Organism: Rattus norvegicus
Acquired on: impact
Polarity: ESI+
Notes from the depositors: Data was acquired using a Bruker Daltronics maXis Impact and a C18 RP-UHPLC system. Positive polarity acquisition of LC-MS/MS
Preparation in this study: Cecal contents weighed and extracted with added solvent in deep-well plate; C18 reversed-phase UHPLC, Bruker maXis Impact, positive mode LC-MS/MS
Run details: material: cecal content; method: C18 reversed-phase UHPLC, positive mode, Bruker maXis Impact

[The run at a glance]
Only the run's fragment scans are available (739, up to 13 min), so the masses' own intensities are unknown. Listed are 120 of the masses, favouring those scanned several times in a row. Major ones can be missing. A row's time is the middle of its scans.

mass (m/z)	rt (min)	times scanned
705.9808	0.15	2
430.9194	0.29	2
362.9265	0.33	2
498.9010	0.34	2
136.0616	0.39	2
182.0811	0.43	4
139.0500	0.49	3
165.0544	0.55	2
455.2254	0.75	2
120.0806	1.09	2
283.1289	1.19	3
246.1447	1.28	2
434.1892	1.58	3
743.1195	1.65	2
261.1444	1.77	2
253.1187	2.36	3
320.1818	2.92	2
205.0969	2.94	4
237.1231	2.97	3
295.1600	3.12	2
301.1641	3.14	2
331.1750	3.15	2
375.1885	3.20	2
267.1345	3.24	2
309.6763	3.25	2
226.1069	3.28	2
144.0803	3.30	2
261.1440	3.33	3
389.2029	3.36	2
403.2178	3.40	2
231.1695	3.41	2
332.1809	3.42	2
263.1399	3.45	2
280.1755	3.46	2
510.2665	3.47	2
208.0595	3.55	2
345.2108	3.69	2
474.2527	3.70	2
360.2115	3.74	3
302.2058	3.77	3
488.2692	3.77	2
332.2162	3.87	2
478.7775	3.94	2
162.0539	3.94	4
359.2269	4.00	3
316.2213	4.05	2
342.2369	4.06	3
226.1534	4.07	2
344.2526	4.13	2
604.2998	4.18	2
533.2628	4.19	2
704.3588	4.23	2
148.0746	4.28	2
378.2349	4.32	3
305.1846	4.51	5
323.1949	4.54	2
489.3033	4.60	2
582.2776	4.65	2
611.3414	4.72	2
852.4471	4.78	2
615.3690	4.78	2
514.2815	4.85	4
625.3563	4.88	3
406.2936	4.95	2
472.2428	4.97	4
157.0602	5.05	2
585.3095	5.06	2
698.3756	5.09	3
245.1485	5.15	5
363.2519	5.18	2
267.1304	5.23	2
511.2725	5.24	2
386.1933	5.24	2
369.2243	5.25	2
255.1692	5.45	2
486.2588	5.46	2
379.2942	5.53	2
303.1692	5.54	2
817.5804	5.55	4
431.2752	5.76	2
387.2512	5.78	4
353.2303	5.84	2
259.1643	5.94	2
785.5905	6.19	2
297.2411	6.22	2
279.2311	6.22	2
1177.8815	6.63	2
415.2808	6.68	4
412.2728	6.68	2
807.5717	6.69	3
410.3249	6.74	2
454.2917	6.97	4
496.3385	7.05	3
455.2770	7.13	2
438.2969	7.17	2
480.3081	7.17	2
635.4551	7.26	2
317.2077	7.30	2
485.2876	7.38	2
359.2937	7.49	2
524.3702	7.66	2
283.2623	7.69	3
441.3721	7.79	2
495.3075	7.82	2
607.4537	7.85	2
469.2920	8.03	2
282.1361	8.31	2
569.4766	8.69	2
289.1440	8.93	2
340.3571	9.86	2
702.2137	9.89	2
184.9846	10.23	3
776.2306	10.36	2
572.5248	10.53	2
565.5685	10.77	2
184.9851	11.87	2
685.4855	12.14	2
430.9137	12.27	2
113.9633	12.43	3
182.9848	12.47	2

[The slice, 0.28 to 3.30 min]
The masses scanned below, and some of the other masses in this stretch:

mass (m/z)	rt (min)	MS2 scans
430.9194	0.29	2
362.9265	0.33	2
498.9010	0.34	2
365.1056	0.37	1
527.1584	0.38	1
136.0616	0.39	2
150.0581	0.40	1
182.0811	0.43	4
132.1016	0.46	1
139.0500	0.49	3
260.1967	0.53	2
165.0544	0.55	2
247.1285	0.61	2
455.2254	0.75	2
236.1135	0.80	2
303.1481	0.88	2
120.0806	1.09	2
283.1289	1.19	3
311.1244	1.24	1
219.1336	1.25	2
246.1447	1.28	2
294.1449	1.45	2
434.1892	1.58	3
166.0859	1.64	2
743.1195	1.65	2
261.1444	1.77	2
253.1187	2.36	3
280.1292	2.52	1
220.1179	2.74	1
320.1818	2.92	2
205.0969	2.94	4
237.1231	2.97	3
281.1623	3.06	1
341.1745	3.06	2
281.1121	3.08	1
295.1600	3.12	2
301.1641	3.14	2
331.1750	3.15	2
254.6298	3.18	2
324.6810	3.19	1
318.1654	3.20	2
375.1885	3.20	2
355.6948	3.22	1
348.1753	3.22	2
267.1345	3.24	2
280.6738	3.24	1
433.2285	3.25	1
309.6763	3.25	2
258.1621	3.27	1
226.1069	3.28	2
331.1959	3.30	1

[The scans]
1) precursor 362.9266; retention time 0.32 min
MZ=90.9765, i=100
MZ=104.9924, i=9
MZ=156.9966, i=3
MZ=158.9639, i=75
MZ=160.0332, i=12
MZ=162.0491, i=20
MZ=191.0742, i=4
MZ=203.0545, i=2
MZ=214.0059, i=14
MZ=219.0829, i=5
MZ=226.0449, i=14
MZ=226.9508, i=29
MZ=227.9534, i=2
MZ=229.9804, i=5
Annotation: Likely salt cluster ion.

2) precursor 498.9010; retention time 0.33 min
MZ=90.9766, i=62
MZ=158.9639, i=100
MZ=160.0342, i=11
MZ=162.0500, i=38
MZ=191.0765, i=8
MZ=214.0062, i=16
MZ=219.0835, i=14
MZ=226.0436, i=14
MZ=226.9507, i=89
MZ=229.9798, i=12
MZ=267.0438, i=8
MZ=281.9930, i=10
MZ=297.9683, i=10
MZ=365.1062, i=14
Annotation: Likely salt cluster ion. A better scan would help confirm this.

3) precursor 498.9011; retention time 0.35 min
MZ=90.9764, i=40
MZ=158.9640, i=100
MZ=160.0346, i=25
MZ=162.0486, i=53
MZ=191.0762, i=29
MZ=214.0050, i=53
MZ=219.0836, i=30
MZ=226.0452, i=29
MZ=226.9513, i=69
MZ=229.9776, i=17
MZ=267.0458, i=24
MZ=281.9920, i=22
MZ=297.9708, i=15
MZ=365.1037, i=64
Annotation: Likely salt cluster ion. A better scan would help confirm this.

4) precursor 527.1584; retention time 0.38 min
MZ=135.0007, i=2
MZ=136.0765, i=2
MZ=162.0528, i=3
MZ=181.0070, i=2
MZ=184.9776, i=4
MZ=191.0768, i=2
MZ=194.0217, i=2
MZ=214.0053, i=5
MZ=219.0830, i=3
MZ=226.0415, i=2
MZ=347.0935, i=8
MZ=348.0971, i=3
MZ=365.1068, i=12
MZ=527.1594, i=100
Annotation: Best ion formula, uncertain: C18H32NaO16+.
Annotated peaks:
219.0830 = C7H16NaO6+
347.0935 = C12H20NaO10+
365.1068 = C14H21O11+
527.1594 = precursor

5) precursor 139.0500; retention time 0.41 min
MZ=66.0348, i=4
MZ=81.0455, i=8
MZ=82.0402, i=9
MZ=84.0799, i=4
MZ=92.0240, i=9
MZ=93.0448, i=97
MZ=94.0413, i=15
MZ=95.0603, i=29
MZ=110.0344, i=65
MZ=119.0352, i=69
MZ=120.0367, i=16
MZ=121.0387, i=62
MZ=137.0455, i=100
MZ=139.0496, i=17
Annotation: Likely Urocanic acid, O=C(O)C=Cc1cnc[nH]1 (C6H6N2O2, [M+H]+). Much of the strong signal is not assigned to this ion.

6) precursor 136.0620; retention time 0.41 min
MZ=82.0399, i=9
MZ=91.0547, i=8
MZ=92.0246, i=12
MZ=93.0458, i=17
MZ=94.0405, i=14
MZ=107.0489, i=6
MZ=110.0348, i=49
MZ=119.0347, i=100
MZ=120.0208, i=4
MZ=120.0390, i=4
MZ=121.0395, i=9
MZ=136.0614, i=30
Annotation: Losses from the precursor: NH3 to 119.0347. Low-mass fragments fit 91.0547 C7H7+.

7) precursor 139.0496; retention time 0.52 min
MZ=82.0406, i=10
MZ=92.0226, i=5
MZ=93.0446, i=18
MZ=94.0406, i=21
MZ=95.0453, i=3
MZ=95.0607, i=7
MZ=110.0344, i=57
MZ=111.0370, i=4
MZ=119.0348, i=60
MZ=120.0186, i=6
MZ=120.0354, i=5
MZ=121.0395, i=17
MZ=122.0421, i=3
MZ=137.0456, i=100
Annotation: Likely Urocanic acid, O=C(O)C=Cc1cnc[nH]1 (C6H6N2O2, [M+H]+). Much of the strong signal is not assigned to this ion.

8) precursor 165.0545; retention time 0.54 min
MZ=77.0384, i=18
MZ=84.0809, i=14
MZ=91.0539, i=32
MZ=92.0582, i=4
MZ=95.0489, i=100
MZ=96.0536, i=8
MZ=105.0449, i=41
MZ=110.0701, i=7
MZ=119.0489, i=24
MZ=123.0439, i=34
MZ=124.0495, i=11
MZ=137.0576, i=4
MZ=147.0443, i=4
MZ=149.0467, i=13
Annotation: Losses from the precursor: C2H2O to 123.0439, CH2O2 to 119.0489, C2H2O3 to 91.0539. Low-mass fragments fit 123.0439 C7H7O2+, 91.0539 C7H7+, 77.0384 C6H5+. Possible markers: 91.0539 (benzyl or tropylium).

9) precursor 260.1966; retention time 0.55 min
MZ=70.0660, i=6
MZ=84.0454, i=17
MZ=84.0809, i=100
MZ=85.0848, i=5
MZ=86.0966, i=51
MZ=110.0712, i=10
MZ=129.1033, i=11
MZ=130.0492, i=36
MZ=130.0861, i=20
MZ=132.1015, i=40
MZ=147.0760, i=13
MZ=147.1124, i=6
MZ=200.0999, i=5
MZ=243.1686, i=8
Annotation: Ion C12H26N3O3+, likely [M+H]+ of C12H25N3O3; structure open.
Candidates for C12H25N3O3 [M+H]+, with the chance of each:
Lysyl-Isoleucine, CCC(C)C(NC(=O)C(N)CCCCN)C(=O)O (0.09)
isoleucyl-lysine, CCC(C)C(N)C(=O)NC(CCCCN)C(=O)O (0.05)
H-Lys-Leu-OH, CC(C)CC(NC(=O)C(N)CCCCN)C(=O)O (0.05)
6-amino-2-(2-aminohexanoylamino)hexanoic acid, CCCCC(N)C(=O)NC(CCCCN)C(=O)O (0.03)
other (0.78)
Annotated peaks:
84.0809 = C5H10N+
86.0966 = C5H12N+
110.0712 = C5H8N3+
130.0492 = C5H8NO3+
130.0861 = C6H12NO2+
132.1015 = C6H14NO2+
147.0760 = C5H11N2O3+
147.1124 = C6H15N2O2+
243.1686 = C12H23N2O3+ (loss of NH3)

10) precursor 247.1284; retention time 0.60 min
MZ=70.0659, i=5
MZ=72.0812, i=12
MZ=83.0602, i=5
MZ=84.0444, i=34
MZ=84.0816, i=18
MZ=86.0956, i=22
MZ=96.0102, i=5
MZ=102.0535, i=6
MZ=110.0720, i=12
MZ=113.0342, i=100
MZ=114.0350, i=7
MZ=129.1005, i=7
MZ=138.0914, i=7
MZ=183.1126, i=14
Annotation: Best ion formula, uncertain: C10H19N2O5+.
Annotated peaks:
70.0659 = C4H8N+
72.0812 = C4H10N+
83.0602 = C4H7N2+
84.0444 = C4H6NO+
86.0956 = C5H12N+
113.0342 = C4H5N2O2+
138.0914 = C8H12NO+
183.1126 = C9H15N2O2+ (loss of CH2O2 + H2O)

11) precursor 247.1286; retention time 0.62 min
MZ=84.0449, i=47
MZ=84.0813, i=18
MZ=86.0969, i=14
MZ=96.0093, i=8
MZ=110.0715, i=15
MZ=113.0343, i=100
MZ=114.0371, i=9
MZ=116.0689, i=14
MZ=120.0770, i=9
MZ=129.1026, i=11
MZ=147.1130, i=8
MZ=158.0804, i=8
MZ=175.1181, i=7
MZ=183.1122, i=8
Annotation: Best ion formula, uncertain: C10H19N2O5+.
Annotated peaks:
84.0449 = C4H6NO+
84.0813 = C5H10N+
86.0969 = C5H12N+
113.0343 = C4H5N2O2+
147.1130 = C6H15N2O2+
158.0804 = C7H12NO3+ (loss of C3H7NO2)
183.1122 = C9H15N2O2+ (loss of CH2O2 + H2O)

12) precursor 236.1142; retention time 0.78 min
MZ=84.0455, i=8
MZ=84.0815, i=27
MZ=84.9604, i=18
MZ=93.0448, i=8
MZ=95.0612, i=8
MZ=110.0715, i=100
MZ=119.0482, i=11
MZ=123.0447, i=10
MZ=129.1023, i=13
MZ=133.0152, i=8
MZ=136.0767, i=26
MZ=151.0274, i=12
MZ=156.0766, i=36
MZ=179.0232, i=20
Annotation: Best ion formula, uncertain: C10H14N5O2+.
Candidates for C10H13N5O2 [M+H]+, with the chance of each:
O=C(O)C(Cc1cnc[nH]1)NCc1cnc[nH]1 (0.31)
NC(Cc1cnc[nH]1)C(=O)OCc1cnc[nH]1 (0.08)
other (0.61)
Annotated peaks:
84.0815 = C5H10N+
93.0448 = C5H5N2+
110.0715 = C5H8N3+
156.0766 = C6H10N3O2+ (loss of C4H4N2)

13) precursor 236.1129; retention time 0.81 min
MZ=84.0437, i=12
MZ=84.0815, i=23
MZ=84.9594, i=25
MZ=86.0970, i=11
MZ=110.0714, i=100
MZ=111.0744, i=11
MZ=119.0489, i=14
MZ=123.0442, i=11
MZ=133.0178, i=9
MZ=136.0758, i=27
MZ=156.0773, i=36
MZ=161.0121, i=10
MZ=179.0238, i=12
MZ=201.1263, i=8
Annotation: Low-mass fragments fit 86.0970 C5H12N+, 84.0815 C5H10N+, 84.0437 C4H6NO+. Possible markers: 84.0815 (lysine or pipecolate immonium). Candidate ion formulas, none certain: C9H18NO6+ 0.41.

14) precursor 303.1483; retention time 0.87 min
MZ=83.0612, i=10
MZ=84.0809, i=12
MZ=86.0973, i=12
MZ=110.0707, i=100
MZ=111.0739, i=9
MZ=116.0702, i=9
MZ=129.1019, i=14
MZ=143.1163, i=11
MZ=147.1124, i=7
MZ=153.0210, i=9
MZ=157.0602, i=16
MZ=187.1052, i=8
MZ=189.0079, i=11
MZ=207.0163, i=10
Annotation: Low-mass fragments fit 116.0702 C5H10NO2+, 84.0809 C5H10N+.

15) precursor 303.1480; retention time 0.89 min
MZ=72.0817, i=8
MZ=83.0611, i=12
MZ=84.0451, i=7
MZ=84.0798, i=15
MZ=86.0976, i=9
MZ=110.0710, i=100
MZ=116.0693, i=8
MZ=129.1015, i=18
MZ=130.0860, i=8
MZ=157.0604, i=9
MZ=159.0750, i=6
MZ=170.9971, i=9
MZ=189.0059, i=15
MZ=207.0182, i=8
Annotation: Low-mass fragments fit 159.0750 C6H11N2O3+, 116.0693 C5H10NO2+, 84.0798 C5H10N+, 84.0451 C4H6NO+, 83.0611 C4H7N2+. Candidate ion formulas, none certain: C12H23N4O3S+ 0.15.

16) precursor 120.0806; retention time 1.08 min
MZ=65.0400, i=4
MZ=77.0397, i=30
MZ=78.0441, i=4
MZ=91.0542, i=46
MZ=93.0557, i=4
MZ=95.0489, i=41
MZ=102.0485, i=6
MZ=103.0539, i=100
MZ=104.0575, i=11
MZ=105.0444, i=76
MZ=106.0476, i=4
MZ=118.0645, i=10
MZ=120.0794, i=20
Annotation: Best ion formula, uncertain: C8H10N+. May be an in-source fragment.

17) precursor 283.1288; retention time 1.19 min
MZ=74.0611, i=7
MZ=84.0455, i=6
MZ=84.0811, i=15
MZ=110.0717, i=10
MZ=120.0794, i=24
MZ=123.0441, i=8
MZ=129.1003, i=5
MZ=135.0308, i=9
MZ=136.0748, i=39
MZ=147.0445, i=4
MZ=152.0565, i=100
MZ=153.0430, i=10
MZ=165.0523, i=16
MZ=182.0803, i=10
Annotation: Best ion formula, uncertain: C13H19N2O5+.
Candidates for C13H18N2O5 [M+H]+, with the chance of each:
Thr-Tyr, CC(O)C(N)C(=O)NC(Cc1ccc(O)cc1)C(=O)O (0.22)
other (0.78)
Annotated peaks:
84.0811 = C5H10N+
123.0441 = C7H7O2+
136.0748 = C8H10NO+
147.0445 = C9H7O2+
152.0565 = C7H8N2O2+•
182.0803 = C9H12NO3+

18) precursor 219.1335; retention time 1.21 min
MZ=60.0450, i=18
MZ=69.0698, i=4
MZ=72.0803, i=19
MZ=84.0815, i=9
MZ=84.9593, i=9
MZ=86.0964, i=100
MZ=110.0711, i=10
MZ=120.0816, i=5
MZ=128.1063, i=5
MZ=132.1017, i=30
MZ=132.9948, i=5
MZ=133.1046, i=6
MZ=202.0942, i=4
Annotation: Ion C9H19N2O4+, likely [M+H]+ of C9H18N2O4; structure open.
Annotated peaks:
60.0450 = C2H6NO+
69.0698 = C5H9+
72.0803 = C4H10N+
84.0815 = C5H10N+
86.0964 = C5H12N+
128.1063 = C7H14NO+ (loss of C2H5NO3)
132.1017 = C6H14NO2+ (loss of C3H5NO2)

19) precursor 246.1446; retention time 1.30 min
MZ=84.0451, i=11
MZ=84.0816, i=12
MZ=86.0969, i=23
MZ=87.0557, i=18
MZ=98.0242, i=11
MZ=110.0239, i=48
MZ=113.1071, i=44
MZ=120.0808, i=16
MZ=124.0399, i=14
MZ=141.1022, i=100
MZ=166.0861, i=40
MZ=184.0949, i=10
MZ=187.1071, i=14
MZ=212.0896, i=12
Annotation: Tentatively Asn-Leu, CC(C)CC(NC(=O)C(N)CC(N)=O)C(=O)O or a related isomer (C10H19N3O4, [M+H]+).
Annotated peaks:
84.0451 = C4H6NO+
86.0969 = C5H12N+
87.0557 = C3H7N2O+
98.0242 = C4H4NO2+
110.0239 = C5H4NO2+
113.1071 = C6H13N2+
141.1022 = C7H13N2O+
166.0861 = C9H12NO2+
187.1071 = C8H15N2O3+ (loss of C2H5NO)

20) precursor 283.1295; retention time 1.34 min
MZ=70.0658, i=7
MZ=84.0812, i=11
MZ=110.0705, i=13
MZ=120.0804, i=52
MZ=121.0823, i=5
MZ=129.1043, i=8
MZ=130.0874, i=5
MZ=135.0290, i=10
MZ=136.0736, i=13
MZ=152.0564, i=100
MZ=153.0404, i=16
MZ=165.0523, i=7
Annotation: Best ion formula, uncertain: C13H19N2O5+.
Candidates for C13H18N2O5 [M+H]+, with the chance of each:
Thr-Tyr, CC(O)C(N)C(=O)NC(Cc1ccc(O)cc1)C(=O)O (0.22)
other (0.78)
Annotated peaks:
70.0658 = C4H8N+
84.0812 = C5H10N+
135.0290 = C4H7O5+
152.0564 = C7H8N2O2+•
153.0404 = C7H7NO3+•

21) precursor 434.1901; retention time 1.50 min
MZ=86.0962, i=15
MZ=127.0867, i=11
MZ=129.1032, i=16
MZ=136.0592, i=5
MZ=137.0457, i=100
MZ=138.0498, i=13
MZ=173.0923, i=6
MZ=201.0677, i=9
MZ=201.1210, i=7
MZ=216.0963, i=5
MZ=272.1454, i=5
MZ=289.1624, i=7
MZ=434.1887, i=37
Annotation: Low-mass fragments fit 127.0867 C6H11N2O+, 86.0962 C5H12N+.

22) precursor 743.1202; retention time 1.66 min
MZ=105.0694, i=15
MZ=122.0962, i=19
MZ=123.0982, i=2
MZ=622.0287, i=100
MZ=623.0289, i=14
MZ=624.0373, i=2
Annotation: Low-mass fragments fit 122.0962 C8H12N+, 105.0694 C8H9+.

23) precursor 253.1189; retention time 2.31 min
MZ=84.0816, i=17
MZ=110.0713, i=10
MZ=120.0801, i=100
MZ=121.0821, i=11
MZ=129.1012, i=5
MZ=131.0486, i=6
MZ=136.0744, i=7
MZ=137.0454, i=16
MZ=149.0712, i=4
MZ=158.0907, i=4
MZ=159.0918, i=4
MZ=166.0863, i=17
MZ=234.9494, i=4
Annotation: Tentatively Ser-phe, NC(CO)C(=O)NC(Cc1ccccc1)C(=O)O or a related isomer (C12H16N2O4, [M+H]+).
Candidates for C12H16N2O4 [M+H]+, with the chance of each:
Ser-phe, NC(CO)C(=O)NC(Cc1ccccc1)C(=O)O (0.34)
other (0.66)
Annotated peaks:
131.0486 = C9H7O+
136.0744 = C8H10NO+
159.0918 = C10H11N2+ (loss of C2H6O4)
166.0863 = C9H12NO2+ (loss of C3H5NO2)

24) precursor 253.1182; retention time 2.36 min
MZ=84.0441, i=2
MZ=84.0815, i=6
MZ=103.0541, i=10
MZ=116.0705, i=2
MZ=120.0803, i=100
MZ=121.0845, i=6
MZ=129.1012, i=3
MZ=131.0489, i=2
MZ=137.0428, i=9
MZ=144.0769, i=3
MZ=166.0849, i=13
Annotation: Tentatively Ser-phe, NC(CO)C(=O)NC(Cc1ccccc1)C(=O)O or a related isomer (C12H16N2O4, [M+H]+).
Annotated peaks:
103.0541 = C8H7+
166.0849 = C9H12NO2+ (loss of C3H5NO2)

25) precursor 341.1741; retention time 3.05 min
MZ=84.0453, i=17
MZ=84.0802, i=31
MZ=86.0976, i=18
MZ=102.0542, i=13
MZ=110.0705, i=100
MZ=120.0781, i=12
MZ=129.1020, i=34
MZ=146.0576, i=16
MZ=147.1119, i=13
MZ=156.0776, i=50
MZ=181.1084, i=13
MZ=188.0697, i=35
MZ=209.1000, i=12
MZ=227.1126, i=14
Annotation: Low-mass fragments fit 147.1119 C6H15N2O2+, 110.0705 C5H8N3+, 102.0542 C4H8NO2+, 84.0802 C5H10N+. Possible markers: 110.0705 (histidine immonium), 84.0802 (lysine or pipecolate immonium).

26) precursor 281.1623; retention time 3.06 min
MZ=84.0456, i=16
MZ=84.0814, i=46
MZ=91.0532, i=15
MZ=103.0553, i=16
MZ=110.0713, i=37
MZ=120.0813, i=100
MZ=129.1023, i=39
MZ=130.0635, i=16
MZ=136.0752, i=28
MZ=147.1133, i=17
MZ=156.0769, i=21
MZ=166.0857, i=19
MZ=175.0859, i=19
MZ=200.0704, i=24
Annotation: Low-mass fragments fit 91.0532 C7H7+, 84.0814 C5H10N+. Possible markers: 84.0814 (lysine or pipecolate immonium). Candidate ion formulas, none certain: C18H21N2O+ 0.16.

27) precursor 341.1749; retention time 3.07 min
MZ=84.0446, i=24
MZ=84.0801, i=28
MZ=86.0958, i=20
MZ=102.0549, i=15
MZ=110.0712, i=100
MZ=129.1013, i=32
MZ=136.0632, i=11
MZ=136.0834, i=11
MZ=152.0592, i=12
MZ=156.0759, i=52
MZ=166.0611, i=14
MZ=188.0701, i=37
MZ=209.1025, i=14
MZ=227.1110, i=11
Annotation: Low-mass fragments fit 102.0549 C4H8NO2+, 86.0958 C5H12N+, 84.0801 C5H10N+, 84.0446 C4H6NO+. Possible markers: 86.0958 (leucine or isoleucine immonium), 84.0801 (lysine or pipecolate immonium), 84.0446 (glutamate or glutamine fragment).

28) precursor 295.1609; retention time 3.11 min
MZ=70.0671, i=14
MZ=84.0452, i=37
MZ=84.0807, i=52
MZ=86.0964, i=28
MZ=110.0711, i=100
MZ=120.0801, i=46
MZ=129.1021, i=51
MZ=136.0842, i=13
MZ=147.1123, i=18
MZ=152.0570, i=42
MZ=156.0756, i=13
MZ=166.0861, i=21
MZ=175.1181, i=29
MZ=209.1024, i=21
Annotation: Low-mass fragments fit 86.0964 C5H12N+, 84.0807 C5H10N+. Possible markers: 86.0964 (leucine or isoleucine immonium), 84.0807 (lysine or pipecolate immonium).

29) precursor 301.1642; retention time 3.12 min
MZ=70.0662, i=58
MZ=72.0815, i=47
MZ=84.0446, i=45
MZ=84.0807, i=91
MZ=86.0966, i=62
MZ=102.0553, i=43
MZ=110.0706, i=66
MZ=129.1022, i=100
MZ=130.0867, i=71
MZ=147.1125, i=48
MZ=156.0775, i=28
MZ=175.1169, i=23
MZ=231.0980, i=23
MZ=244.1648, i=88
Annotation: Low-mass fragments fit 130.0867 C6H12NO2+, 110.0706 C5H8N3+, 102.0553 C4H8NO2+, 86.0966 C5H12N+, 84.0807 C5H10N+, 84.0446 C4H6NO+, 72.0815 C4H10N+. Possible markers: 110.0706 (histidine immonium), 86.0966 (leucine or isoleucine immonium), 84.0807 (lysine or pipecolate immonium).

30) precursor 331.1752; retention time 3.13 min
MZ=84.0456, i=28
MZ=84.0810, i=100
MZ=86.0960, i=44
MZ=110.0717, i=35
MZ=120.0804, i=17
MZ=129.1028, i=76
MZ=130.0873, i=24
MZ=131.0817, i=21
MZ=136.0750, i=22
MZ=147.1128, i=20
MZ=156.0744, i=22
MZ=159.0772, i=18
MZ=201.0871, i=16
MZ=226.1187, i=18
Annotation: Low-mass fragments fit 86.0960 C5H12N+, 84.0810 C5H10N+. Possible markers: 86.0960 (leucine or isoleucine immonium), 84.0810 (lysine or pipecolate immonium). Candidate ion formulas, none certain: C17H23N4O3+ 0.21.

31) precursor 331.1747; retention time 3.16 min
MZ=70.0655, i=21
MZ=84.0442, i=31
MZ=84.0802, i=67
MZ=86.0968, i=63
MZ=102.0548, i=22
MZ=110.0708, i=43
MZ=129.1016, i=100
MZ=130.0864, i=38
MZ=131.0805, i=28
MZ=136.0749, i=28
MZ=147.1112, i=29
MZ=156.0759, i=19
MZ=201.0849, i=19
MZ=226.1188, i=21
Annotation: Low-mass fragments fit 147.1112 C6H15N2O2+, 131.0805 C5H11N2O2+, 130.0864 C6H12NO2+, 102.0548 C4H8NO2+, 86.0968 C5H12N+, 84.0802 C5H10N+, 84.0442 C4H6NO+, 70.0655 C4H8N+. Possible markers: 86.0968 (leucine or isoleucine immonium), 84.0802 (lysine or pipecolate immonium), 84.0442 (glutamate or glutamine fragment). Candidate ion formulas, none certain: C17H23N4O3+ 0.31.

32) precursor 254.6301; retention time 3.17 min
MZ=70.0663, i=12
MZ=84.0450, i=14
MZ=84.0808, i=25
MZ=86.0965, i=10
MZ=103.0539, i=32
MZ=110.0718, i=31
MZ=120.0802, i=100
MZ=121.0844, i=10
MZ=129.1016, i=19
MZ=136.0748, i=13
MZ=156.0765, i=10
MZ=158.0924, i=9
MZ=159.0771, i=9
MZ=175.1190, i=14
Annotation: Unassigned.

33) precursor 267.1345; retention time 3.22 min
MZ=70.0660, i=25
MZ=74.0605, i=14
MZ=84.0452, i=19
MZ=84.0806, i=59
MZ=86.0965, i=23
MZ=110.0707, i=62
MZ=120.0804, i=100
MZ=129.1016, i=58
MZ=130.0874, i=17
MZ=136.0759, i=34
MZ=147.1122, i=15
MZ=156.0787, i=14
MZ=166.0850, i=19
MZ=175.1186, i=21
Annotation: Best ion formula, uncertain: C13H19N2O4+.
Annotated peaks:
74.0605 = C3H8NO+
84.0806 = C5H10N+
86.0965 = C5H12N+
136.0759 = C8H10NO+
147.1122 = C6H15N2O2+
166.0850 = C9H12NO2+

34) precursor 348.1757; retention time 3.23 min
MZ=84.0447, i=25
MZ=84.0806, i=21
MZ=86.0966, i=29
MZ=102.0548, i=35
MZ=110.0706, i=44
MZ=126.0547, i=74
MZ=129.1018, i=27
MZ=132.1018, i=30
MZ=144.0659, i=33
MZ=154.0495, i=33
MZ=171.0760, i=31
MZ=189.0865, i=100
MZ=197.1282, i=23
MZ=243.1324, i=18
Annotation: Ion C14H26N3O7+, likely [M+H]+ of C14H25N3O7; structure open.
Candidates for C14H25N3O7 [M+H]+, with the chance of each:
Ser-Glu-Leu, CC(C)CC(NC(=O)C(CCC(=O)O)NC(=O)C(N)CO)C(=O)O (0.12)
Ser-Glu-Ile, CCC(C)C(NC(=O)C(CCC(=O)O)NC(=O)C(N)CO)C(=O)O (0.10)
other (0.78)
Annotated peaks:
84.0447 = C4H6NO+
84.0806 = C5H10N+
86.0966 = C5H12N+
102.0548 = C4H8NO2+
110.0706 = C5H8N3+
126.0547 = C6H8NO2+
132.1018 = C6H14NO2+
144.0659 = C6H10NO3+
154.0495 = C7H8NO3+
171.0760 = C7H11N2O3+
189.0865 = C7H13N2O4+
197.1282 = C10H17N2O2+
243.1324 = C11H19N2O4+

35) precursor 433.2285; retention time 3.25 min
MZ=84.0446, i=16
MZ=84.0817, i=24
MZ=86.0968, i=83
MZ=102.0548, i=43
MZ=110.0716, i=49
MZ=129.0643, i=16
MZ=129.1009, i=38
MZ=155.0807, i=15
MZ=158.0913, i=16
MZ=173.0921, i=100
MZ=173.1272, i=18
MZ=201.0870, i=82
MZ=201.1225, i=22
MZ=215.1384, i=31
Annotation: Low-mass fragments fit 158.0913 C6H12N3O2+, 102.0548 C4H8NO2+, 86.0968 C5H12N+, 84.0446 C4H6NO+. Possible markers: 86.0968 (leucine or isoleucine immonium), 84.0446 (glutamate or glutamine fragment).

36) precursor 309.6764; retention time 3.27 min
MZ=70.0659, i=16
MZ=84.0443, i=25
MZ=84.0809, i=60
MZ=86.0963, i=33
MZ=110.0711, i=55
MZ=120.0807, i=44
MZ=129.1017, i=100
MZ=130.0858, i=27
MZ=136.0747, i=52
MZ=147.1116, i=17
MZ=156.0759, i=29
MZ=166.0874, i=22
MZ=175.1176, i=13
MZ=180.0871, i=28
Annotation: Low-mass fragments fit 86.0963 C5H12N+, 84.0809 C5H10N+, 84.0443 C4H6NO+, 70.0659 C4H8N+. Possible markers: 86.0963 (leucine or isoleucine immonium), 84.0809 (lysine or pipecolate immonium), 84.0443 (glutamate or glutamine fragment).

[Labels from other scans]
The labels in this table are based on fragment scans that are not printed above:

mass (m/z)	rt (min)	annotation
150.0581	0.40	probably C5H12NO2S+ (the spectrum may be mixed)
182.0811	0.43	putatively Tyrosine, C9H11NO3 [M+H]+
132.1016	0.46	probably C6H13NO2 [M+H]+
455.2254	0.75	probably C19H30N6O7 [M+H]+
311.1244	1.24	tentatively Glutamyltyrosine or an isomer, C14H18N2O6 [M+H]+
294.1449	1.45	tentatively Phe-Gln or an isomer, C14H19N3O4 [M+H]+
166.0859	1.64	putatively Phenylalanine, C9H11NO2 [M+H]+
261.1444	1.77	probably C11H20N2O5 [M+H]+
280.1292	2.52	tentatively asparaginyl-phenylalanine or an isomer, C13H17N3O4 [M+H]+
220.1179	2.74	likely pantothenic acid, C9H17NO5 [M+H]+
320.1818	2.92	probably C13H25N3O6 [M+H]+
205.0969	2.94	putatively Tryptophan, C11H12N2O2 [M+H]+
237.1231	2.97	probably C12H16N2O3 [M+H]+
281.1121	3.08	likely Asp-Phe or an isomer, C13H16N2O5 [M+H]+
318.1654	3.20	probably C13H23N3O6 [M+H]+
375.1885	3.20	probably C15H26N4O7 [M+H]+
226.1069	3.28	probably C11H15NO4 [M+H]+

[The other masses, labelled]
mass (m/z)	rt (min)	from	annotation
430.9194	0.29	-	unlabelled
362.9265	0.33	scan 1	probably a salt cluster ion
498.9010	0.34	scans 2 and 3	probably a salt cluster ion
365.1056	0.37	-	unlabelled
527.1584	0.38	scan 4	tentatively C18H32NaO16+
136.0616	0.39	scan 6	unlabelled
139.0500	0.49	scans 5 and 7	likely Urocanic acid, C6H6N2O2 [M+H]+ (the spectrum may be mixed)
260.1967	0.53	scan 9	probably C12H25N3O3 [M+H]+
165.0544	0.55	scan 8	unlabelled
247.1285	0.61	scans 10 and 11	tentatively C10H19N2O5+
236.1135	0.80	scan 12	tentatively C10H14N5O2+
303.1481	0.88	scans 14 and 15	unlabelled
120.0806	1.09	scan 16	tentatively C8H10N+
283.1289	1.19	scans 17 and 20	tentatively C13H19N2O5+
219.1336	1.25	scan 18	probably C9H18N2O4 [M+H]+
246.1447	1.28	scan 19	tentatively Asn-Leu or an isomer, C10H19N3O4 [M+H]+
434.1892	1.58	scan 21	unlabelled
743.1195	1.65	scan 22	unlabelled
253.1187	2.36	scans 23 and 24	tentatively Ser-phe or an isomer, C12H16N2O4 [M+H]+
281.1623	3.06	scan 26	unlabelled
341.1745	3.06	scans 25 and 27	unlabelled
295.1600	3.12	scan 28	unlabelled
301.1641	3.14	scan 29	unlabelled
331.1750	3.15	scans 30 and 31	unlabelled
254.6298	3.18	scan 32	unlabelled
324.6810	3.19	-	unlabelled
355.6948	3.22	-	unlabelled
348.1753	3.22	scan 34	probably C14H25N3O7 [M+H]+
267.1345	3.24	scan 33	tentatively C13H19N2O4+
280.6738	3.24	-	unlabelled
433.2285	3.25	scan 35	unlabelled
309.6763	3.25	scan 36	unlabelled
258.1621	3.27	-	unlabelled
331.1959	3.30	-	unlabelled